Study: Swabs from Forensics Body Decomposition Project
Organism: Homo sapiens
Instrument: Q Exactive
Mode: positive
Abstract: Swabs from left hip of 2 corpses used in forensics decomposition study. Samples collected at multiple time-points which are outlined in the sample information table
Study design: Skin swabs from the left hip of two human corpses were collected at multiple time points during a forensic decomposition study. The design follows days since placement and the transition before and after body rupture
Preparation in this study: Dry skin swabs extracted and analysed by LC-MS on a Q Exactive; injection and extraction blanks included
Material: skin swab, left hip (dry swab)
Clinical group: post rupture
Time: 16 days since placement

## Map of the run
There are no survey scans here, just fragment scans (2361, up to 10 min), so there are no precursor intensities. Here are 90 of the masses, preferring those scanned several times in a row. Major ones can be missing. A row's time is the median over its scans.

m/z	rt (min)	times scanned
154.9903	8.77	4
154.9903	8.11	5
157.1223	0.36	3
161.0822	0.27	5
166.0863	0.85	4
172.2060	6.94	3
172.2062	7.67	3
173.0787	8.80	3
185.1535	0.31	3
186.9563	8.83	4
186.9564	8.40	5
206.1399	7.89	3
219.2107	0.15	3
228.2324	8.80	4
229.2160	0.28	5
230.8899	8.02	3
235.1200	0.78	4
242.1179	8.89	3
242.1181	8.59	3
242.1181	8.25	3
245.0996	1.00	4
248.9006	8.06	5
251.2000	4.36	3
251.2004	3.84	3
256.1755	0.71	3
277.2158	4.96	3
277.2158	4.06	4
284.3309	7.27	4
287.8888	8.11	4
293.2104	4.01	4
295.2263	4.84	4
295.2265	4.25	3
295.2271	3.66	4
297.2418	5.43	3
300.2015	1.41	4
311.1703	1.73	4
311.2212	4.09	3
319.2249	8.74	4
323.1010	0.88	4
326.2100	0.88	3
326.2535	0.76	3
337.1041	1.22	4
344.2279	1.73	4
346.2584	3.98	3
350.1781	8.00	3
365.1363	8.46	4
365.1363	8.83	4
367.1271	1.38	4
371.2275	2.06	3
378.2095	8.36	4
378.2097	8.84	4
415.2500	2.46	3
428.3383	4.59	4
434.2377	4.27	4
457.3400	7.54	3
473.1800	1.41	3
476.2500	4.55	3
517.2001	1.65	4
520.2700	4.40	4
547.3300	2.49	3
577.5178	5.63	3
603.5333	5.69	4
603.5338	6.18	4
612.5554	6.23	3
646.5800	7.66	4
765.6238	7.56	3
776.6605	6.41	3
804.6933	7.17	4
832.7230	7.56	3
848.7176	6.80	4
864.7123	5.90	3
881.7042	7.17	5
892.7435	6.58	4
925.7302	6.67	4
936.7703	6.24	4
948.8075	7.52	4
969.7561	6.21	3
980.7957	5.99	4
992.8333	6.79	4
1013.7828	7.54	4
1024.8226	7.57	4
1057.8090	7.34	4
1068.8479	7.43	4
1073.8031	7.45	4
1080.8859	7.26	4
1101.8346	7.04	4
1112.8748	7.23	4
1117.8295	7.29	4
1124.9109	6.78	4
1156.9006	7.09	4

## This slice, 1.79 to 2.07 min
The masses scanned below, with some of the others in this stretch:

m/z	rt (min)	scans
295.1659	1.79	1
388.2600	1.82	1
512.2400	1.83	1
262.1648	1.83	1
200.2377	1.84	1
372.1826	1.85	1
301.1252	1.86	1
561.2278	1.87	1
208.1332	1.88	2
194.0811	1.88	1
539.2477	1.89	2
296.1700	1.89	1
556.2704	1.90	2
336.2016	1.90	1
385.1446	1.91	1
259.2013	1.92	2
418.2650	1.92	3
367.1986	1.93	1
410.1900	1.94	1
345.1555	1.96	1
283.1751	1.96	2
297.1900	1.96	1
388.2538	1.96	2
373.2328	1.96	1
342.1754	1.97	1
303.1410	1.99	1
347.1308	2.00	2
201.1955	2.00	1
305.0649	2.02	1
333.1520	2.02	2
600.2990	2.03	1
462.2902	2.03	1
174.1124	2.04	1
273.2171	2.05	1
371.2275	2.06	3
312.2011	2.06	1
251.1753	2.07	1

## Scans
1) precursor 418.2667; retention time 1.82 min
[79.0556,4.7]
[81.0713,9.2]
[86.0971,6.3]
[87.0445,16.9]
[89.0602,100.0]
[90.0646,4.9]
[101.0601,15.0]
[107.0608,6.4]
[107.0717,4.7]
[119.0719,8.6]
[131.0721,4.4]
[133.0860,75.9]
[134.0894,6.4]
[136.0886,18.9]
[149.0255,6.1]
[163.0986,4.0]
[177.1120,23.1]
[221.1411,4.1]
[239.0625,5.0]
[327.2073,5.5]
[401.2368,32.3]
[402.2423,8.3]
Ion formula probably C17H40NO10+. A better scan would help confirm this.
Assigned peaks: m/z 87.0445 C4H7O2+; m/z 89.0602 C4H9O2+; m/z 101.0601 C5H9O2+; m/z 136.0886 C9H12O+•; m/z 177.1120 C8H17O4+; m/z 401.2368 C17H37O10+ (loss of NH3)

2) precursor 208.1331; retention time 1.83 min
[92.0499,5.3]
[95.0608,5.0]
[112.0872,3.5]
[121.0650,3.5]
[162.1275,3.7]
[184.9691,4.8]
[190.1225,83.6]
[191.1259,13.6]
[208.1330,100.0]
Ion formula C12H18NO2+; adduct and structure open.
Assigned peaks: m/z 92.0499 C6H6N+ (loss of C6H12O2); m/z 121.0650 C8H9O+ (loss of C4H9NO); m/z 162.1275 C11H16N+ (loss of CH2O2); m/z 190.1225 C12H16NO+ (loss of H2O); m/z 208.1330 C12H18NO2+ (precursor)

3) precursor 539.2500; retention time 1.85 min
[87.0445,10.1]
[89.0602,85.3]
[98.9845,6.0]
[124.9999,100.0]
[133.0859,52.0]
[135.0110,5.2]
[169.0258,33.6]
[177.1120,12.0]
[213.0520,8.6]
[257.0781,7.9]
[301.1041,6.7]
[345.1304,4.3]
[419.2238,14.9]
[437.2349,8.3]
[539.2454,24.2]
Ion C20H44O14P+, likely [M+H]+ of C20H43O14P; structure open. Likely class: Organic phosphoric acids and derivatives.
Assigned peaks: m/z 87.0445 C4H7O2+; m/z 89.0602 C4H9O2+; m/z 98.9845 H4O4P+; m/z 124.9999 C2H6O4P+; m/z 169.0258 C4H10O5P+; m/z 177.1120 C8H17O4+; m/z 213.0520 C6H14O6P+; m/z 257.0781 C8H18O7P+; m/z 301.1041 C10H22O8P+; m/z 345.1304 C12H26O9P+ (loss of C8H18O5); m/z 539.2454 C20H44O14P+ (precursor)
Candidates for C20H43O14P [M+H]+, with the chance of each: O=P(O)(O)OCCOCCOCCOCCOCCOCCOCCOCCOCCOCCO (in silico) (9%); O=P(O)(OCCOCCOCCOCCOCCO)OCCOCCOCCOCCOCCO (in silico) (8%); something else (83%)

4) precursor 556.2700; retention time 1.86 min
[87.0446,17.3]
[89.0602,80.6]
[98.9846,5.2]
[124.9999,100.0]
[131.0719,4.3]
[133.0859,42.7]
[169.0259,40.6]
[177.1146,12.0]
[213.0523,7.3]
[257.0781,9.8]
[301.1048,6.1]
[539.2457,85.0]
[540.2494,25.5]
Ion C20H47NO14P+, likely [M+NH4]+ of C20H43O14P; structure open. Likely class: Organic phosphoric acids and derivatives.
Assigned peaks: m/z 87.0446 C4H7O2+; m/z 89.0602 C4H9O2+; m/z 98.9846 H4O4P+; m/z 124.9999 C2H6O4P+; m/z 169.0259 C4H10O5P+; m/z 177.1146 C11H15NO+•; m/z 213.0523 C6H14O6P+; m/z 257.0781 C8H18O7P+; m/z 301.1048 C10H22O8P+; m/z 539.2457 C20H44O14P+ (loss of NH3)
Candidates for C20H43O14P [M+NH4]+, with the chance of each: O=P(O)(O)OCCOCCOCCOCCOCCOCCOCCOCCOCCOCCO (in silico) (14%); O=P(O)(OCCOCCOCCOCCOCCO)OCCOCCOCCOCCOCCO (in silico) (5%); something else (81%)

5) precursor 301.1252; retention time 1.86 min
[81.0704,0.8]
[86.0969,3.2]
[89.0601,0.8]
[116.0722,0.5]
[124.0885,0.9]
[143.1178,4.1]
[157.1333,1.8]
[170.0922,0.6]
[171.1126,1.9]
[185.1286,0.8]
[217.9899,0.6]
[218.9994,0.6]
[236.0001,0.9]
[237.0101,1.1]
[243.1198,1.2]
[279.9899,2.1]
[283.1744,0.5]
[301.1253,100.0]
Small ions: 170.0922 C7H12N3O2+, 89.0601 C4H9O2+, 86.0969 C5H12N+, 81.0704 C6H9+. Commonly read as 89.0601 (polyethylene glycol unit), 86.0969 (leucine or isoleucine immonium), though other structures fit.

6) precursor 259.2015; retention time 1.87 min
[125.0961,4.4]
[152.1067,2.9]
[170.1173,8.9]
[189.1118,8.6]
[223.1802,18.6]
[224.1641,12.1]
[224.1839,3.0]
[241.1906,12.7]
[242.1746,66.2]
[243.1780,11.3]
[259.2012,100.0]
Ion C13H27N2O3+, likely [M+H]+ of C13H26N2O3; structure open.
Assigned peaks: m/z 125.0961 C8H13O+ (loss of C5H14N2O2); m/z 170.1173 C9H16NO2+ (loss of C4H11NO); m/z 223.1802 C13H23N2O+ (loss of 2 H2O); m/z 224.1641 C13H22NO2+ (loss of H2O + NH3); m/z 241.1906 C13H25N2O2+ (loss of H2O); m/z 242.1746 C13H24NO3+ (loss of NH3); m/z 259.2012 C13H27N2O3+ (precursor)
Candidates for C13H26N2O3 [M+H]+, with the chance of each: NCCCCNC(=O)CCCCCCCC(=O)O (in silico) (18%); something else (82%)

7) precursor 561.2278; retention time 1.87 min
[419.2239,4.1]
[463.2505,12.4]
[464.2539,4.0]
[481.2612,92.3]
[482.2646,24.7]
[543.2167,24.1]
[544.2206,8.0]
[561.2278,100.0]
Comes out with scan 3, and the two masses fit one molecule, C20H43O14P, as [M+H]+ there and [M+Na]+ here. That would make the ion C20H43NaO14P+.
Assigned peaks: m/z 419.2239 C18H36NaO9+ (loss of C2H7O5P); m/z 463.2505 C20H40NaO10+ (loss of H3PO4); m/z 481.2612 C20H42NaO11+ (loss of HPO3); m/z 543.2167 C20H41NaO13P+ (loss of H2O); m/z 561.2278 C20H43NaO14P+ (precursor)
Candidates for C20H43O14P [M+Na]+, with the chance of each: O=P(O)(O)OCCOCCOCCOCCOCCOCCOCCOCCOCCOCCO (in silico) (16%); something else (84%)

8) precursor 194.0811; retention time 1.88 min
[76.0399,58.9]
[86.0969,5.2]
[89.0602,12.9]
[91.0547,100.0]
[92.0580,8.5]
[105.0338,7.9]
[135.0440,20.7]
Level 3: C10H11NO3 | [M+H]+ | Phenylacetylglycine or isomer | c1cccc(CC(O)=NCC(=O)O)c1.
Assigned peaks: m/z 76.0399 C2H6NO2+ (loss of C8H6O); m/z 91.0547 C7H7+ (loss of C3H5NO3)

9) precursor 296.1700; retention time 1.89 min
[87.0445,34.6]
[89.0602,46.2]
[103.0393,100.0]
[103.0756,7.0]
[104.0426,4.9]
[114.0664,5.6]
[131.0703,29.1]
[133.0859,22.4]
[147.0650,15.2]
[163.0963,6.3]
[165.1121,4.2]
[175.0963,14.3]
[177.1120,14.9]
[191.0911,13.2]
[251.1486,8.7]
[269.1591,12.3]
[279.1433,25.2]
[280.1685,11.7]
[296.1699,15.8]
[M+NH4]+ of C12H22O7; best candidate, uncertain: 1,4,7,10,13,16-hexaoxacyclooctadecan-2-one, O=C1COCCOCCOCCOCCOCCO1.
Assigned peaks: m/z 87.0445 C4H7O2+; m/z 89.0602 C4H9O2+; m/z 103.0393 C4H7O3+ (loss of C8H19NO4); m/z 103.0756 C5H11O2+ (loss of C7H15NO5); m/z 131.0703 C6H11O3+ (loss of C6H15NO4); m/z 147.0650 C6H11O4+ (loss of C6H15NO3); m/z 163.0963 C7H15O4+ (loss of C5H11NO3); m/z 165.1121 C7H17O4+ (loss of C5H9NO3); m/z 175.0963 C8H15O4+ (loss of C4H11NO3); m/z 177.1120 C8H17O4+ (loss of C4H9NO3); m/z 191.0911 C8H15O5+ (loss of C4H11NO2); m/z 251.1486 C11H23O6+ (loss of CH3NO); m/z 269.1591 C11H25O7+ (loss of HCN); m/z 279.1433 C12H23O7+ (loss of NH3); m/z 296.1699 C12H26NO7+ (precursor)
Candidates for C12H22O7 [M+NH4]+, with the chance of each: 1,4,7,10,13,16-hexaoxacyclooctadecan-2-one, O=C1COCCOCCOCCOCCOCCO1 (65%); something else (35%)

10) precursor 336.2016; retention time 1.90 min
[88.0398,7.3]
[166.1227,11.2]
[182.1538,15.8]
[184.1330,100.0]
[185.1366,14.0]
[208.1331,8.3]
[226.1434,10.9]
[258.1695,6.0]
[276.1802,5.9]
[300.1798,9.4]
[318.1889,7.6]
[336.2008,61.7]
Formula C15H29NO7 ([M+H]+), rings plus double bonds: 2. No structure assigned.
Assigned peaks: m/z 88.0398 C3H6NO2+; m/z 166.1227 C10H16NO+; m/z 182.1538 C11H20NO+ (loss of C4H10O6); m/z 184.1330 C10H18NO2+ (loss of C5H12O5); m/z 208.1331 C12H18NO2+; m/z 226.1434 C12H20NO3+; m/z 258.1695 C13H24NO4+ (loss of C2H6O3); m/z 276.1802 C13H26NO5+ (loss of C2H4O2); m/z 300.1798 C15H26NO5+ (loss of 2 H2O); m/z 336.2008 C15H30NO7+ (precursor)

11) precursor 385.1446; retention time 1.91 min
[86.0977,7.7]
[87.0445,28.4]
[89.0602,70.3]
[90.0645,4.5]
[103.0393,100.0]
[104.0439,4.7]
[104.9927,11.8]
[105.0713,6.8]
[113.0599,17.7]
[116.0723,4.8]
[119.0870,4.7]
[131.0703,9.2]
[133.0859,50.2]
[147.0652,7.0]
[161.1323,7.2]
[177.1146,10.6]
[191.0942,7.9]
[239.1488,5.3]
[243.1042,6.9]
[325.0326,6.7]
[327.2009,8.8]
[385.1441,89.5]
Probably not a sample metabolite as such: magnesium adduct ion, MgC15H25N2O8+.

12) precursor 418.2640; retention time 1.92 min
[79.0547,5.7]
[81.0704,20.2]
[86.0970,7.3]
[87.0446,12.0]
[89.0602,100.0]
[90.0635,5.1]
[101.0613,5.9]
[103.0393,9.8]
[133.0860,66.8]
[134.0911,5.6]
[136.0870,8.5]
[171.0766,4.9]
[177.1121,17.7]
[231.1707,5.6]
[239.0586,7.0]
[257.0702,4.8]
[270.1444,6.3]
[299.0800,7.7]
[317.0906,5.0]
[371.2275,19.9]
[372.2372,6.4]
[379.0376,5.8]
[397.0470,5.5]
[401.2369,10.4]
Ion formula probably C17H40NO10+.
Assigned peaks: m/z 79.0547 C6H7+; m/z 81.0704 C6H9+; m/z 87.0446 C4H7O2+; m/z 89.0602 C4H9O2+; m/z 103.0393 C4H7O3+; m/z 177.1121 C8H17O4+; m/z 371.2275 C16H35O9+ (loss of CH5NO); m/z 401.2369 C17H37O10+ (loss of NH3)
Candidates for C17H36O10 [M+NH4]+, with the chance of each: OCCOCCOCC(COCCO)(COCCO)COCCOCCO (10%); COC(O)COCCOCCOCCOCCOCCOCCOCCO (7%); something else (83%)

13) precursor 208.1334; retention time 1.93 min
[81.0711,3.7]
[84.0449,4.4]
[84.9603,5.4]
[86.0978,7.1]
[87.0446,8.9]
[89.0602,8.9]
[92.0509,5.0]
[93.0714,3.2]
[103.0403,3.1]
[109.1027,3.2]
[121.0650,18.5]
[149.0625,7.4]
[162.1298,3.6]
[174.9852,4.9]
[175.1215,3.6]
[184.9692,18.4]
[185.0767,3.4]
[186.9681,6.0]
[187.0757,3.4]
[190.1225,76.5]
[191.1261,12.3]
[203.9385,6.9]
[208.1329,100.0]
Ion formula probably C12H18NO2+. A better scan would help confirm this.
Assigned peaks: m/z 84.0449 C4H6NO+ (loss of C8H12O); m/z 87.0446 C4H7O2+ (loss of C8H11N); m/z 121.0650 C8H9O+ (loss of C4H9NO); m/z 190.1225 C12H16NO+ (loss of H2O); m/z 208.1329 C12H18NO2+ (precursor)
Candidates for C12H18NO2 [M]+, with the chance of each: Benzoylcholine, C[N+](C)(C)CCOC(=O)c1ccccc1 (18%); something else (82%)

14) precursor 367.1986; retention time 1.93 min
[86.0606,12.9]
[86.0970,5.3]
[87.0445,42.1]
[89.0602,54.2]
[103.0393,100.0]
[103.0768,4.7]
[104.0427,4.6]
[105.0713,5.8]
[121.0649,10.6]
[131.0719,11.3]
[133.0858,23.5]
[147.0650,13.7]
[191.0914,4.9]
Ion C16H31O9+, likely [M+H]+ of C16H30O9; structure open.
Assigned peaks: m/z 87.0445 C4H7O2+; m/z 89.0602 C4H9O2+; m/z 103.0393 C4H7O3+; m/z 121.0649 C8H9O+; m/z 147.0650 C6H11O4+; m/z 191.0914 C8H15O5+ (loss of C8H16O4)
Candidates for C16H30O9 [M+H]+, with the chance of each: O=C1COCCOCCOCCOCCOCCOCCOCCO1 (in silico) (17%); something else (83%)

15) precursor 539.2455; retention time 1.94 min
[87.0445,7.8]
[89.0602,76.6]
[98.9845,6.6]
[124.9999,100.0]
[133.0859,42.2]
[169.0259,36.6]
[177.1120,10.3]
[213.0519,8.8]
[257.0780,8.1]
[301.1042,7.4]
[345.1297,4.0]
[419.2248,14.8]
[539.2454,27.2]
Ion C20H44O14P+, likely [M+H]+ of C20H43O14P; structure open. Likely class: Organic phosphoric acids and derivatives.
Assigned peaks: m/z 87.0445 C4H7O2+; m/z 89.0602 C4H9O2+; m/z 98.9845 H4O4P+; m/z 124.9999 C2H6O4P+; m/z 169.0259 C4H10O5P+; m/z 177.1120 C8H17O4+; m/z 213.0519 C6H14O6P+; m/z 257.0780 C8H18O7P+; m/z 301.1042 C10H22O8P+; m/z 345.1297 C12H26O9P+ (loss of C8H18O5); m/z 539.2454 C20H44O14P+ (precursor)
Candidates for C20H43O14P [M+H]+, with the chance of each: O=P(O)(O)OCCOCCOCCOCCOCCOCCOCCOCCOCCOCCO (in silico) (9%); O=P(O)(OCCOCCOCCOCCOCCO)OCCOCCOCCOCCOCCO (in silico) (8%); something else (83%)

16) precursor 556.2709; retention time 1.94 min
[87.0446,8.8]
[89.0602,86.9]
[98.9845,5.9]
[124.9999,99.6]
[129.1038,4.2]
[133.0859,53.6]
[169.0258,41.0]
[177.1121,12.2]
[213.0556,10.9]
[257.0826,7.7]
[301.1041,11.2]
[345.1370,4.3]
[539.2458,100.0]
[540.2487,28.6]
Ion C20H47NO14P+, likely [M+NH4]+ of C20H43O14P; structure open. Likely class: Organic phosphoric acids and derivatives.
Assigned peaks: m/z 87.0446 C4H7O2+; m/z 89.0602 C4H9O2+; m/z 98.9845 H4O4P+; m/z 124.9999 C2H6O4P+; m/z 169.0258 C4H10O5P+; m/z 177.1121 C8H17O4+; m/z 213.0556 C13H9O3+; m/z 257.0826 C15H13O4+; m/z 301.1041 C10H22O8P+; m/z 539.2458 C20H44O14P+ (loss of NH3)
Candidates for C20H43O14P [M+NH4]+, with the chance of each: O=P(O)(O)OCCOCCOCCOCCOCCOCCOCCOCCOCCOCCO (in silico) (14%); O=P(O)(OCCOCCOCCOCCOCCO)OCCOCCOCCOCCOCCO (in silico) (5%); something else (81%)

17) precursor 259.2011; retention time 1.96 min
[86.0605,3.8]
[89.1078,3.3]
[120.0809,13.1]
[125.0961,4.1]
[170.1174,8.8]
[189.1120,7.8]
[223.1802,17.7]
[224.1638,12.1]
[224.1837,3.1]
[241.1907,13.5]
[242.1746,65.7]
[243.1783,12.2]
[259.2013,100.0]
Ion C13H27N2O3+, likely [M+H]+ of C13H26N2O3; structure open. Likely class: Fatty Acyls.
Assigned peaks: m/z 86.0605 C4H8NO+ (loss of C9H19NO2); m/z 89.1078 C4H13N2+ (loss of C9H14O3); m/z 120.0809 C8H10N+; m/z 125.0961 C8H13O+ (loss of C5H14N2O2); m/z 170.1174 C9H16NO2+ (loss of C4H11NO); m/z 223.1802 C13H23N2O+ (loss of 2 H2O); m/z 224.1638 C13H22NO2+ (loss of H2O + NH3); m/z 241.1907 C13H25N2O2+ (loss of H2O); m/z 242.1746 C13H24NO3+ (loss of NH3); m/z 259.2013 C13H27N2O3+ (precursor)
Candidates for C13H26N2O3 [M+H]+, with the chance of each: NCCCCNC(=O)CCCCCCCC(=O)O (in silico) (18%); something else (82%)

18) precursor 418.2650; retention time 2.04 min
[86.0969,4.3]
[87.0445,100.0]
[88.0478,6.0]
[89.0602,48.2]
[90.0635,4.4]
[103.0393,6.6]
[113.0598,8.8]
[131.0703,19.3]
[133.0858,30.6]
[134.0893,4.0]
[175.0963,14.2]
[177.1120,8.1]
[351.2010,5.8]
[M+NH4]+ of C17H36O10; a weak lead is COC(O)COCCOCCOCCOCCOCCOCCOCCO or something close to it.
Assigned peaks: m/z 87.0445 C4H7O2+; m/z 89.0602 C4H9O2+; m/z 103.0393 C4H7O3+; m/z 113.0598 C6H9O2+; m/z 131.0703 C6H11O3+; m/z 175.0963 C8H15O4+; m/z 177.1120 C8H17O4+; m/z 351.2010 C16H31O8+
Candidates for C17H36O10 [M+NH4]+, with the chance of each: COC(O)COCCOCCOCCOCCOCCOCCOCCO (17%); something else (83%)

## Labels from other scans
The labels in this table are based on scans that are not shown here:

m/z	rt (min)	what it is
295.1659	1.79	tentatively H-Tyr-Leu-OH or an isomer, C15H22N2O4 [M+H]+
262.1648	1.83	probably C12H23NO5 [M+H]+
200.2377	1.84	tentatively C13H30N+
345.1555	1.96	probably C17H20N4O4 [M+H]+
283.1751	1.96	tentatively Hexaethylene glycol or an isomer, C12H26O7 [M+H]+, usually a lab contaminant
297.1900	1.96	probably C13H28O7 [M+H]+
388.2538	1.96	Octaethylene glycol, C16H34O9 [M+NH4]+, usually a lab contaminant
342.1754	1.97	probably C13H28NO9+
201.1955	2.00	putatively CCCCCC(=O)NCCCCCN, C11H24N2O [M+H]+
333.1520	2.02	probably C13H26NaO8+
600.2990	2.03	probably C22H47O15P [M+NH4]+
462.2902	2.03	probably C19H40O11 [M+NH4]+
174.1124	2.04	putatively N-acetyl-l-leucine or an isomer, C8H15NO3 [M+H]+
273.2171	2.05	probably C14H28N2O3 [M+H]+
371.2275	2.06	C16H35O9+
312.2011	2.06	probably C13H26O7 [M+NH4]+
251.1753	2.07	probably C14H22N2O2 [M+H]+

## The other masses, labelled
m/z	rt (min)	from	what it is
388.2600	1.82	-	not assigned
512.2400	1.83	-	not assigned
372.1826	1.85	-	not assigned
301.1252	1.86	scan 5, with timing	probably [M+Na]+ of the molecule that gives 296.1700 (tentatively 1,4,7,10,13,16-hexaoxacyclooctadecan-2-one), usually a lab contaminant
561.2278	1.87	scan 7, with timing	probably [M+Na]+ of the molecule that gives 539.2477 (C20H43O14P), in a PEG-type series, so probably a contaminant
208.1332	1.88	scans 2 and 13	C12H18NO2+
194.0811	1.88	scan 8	tentatively Phenylacetylglycine or an isomer, C10H11NO3 [M+H]+
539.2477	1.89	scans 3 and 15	probably C20H43O14P [M+H]+, in a PEG-type series, so probably a contaminant
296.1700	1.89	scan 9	tentatively 1,4,7,10,13,16-hexaoxacyclooctadecan-2-one, C12H22O7 [M+NH4]+, usually a lab contaminant
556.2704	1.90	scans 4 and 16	probably C20H43O14P [M+NH4]+
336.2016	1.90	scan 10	probably C15H29NO7 [M+H]+
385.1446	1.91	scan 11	probably a magnesium adduct ion
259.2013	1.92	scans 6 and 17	probably C13H26N2O3 [M+H]+
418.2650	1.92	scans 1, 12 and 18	tentatively COC(O)COCCOCCOCCOCCOCCOCCOCCO or an isomer, C17H36O10 [M+NH4]+, usually a lab contaminant
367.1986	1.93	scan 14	probably C16H30O9 [M+H]+
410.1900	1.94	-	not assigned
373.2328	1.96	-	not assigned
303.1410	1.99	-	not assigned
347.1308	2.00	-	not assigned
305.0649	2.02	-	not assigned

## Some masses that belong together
- At 1.89 min, 2 masses probably come from one molecule, C20H43O14P, in a PEG-type series, so probably a contaminant: 539.2477 [M+H]+ and 561.2278 [M+Na]+.
- At 1.89 min, 2 masses probably come from one molecule, tentatively 1,4,7,10,13,16-hexaoxacyclooctadecan-2-one (C12H22O7), usually a lab contaminant: 296.1700 [M+NH4]+ and 301.1252 [M+Na]+.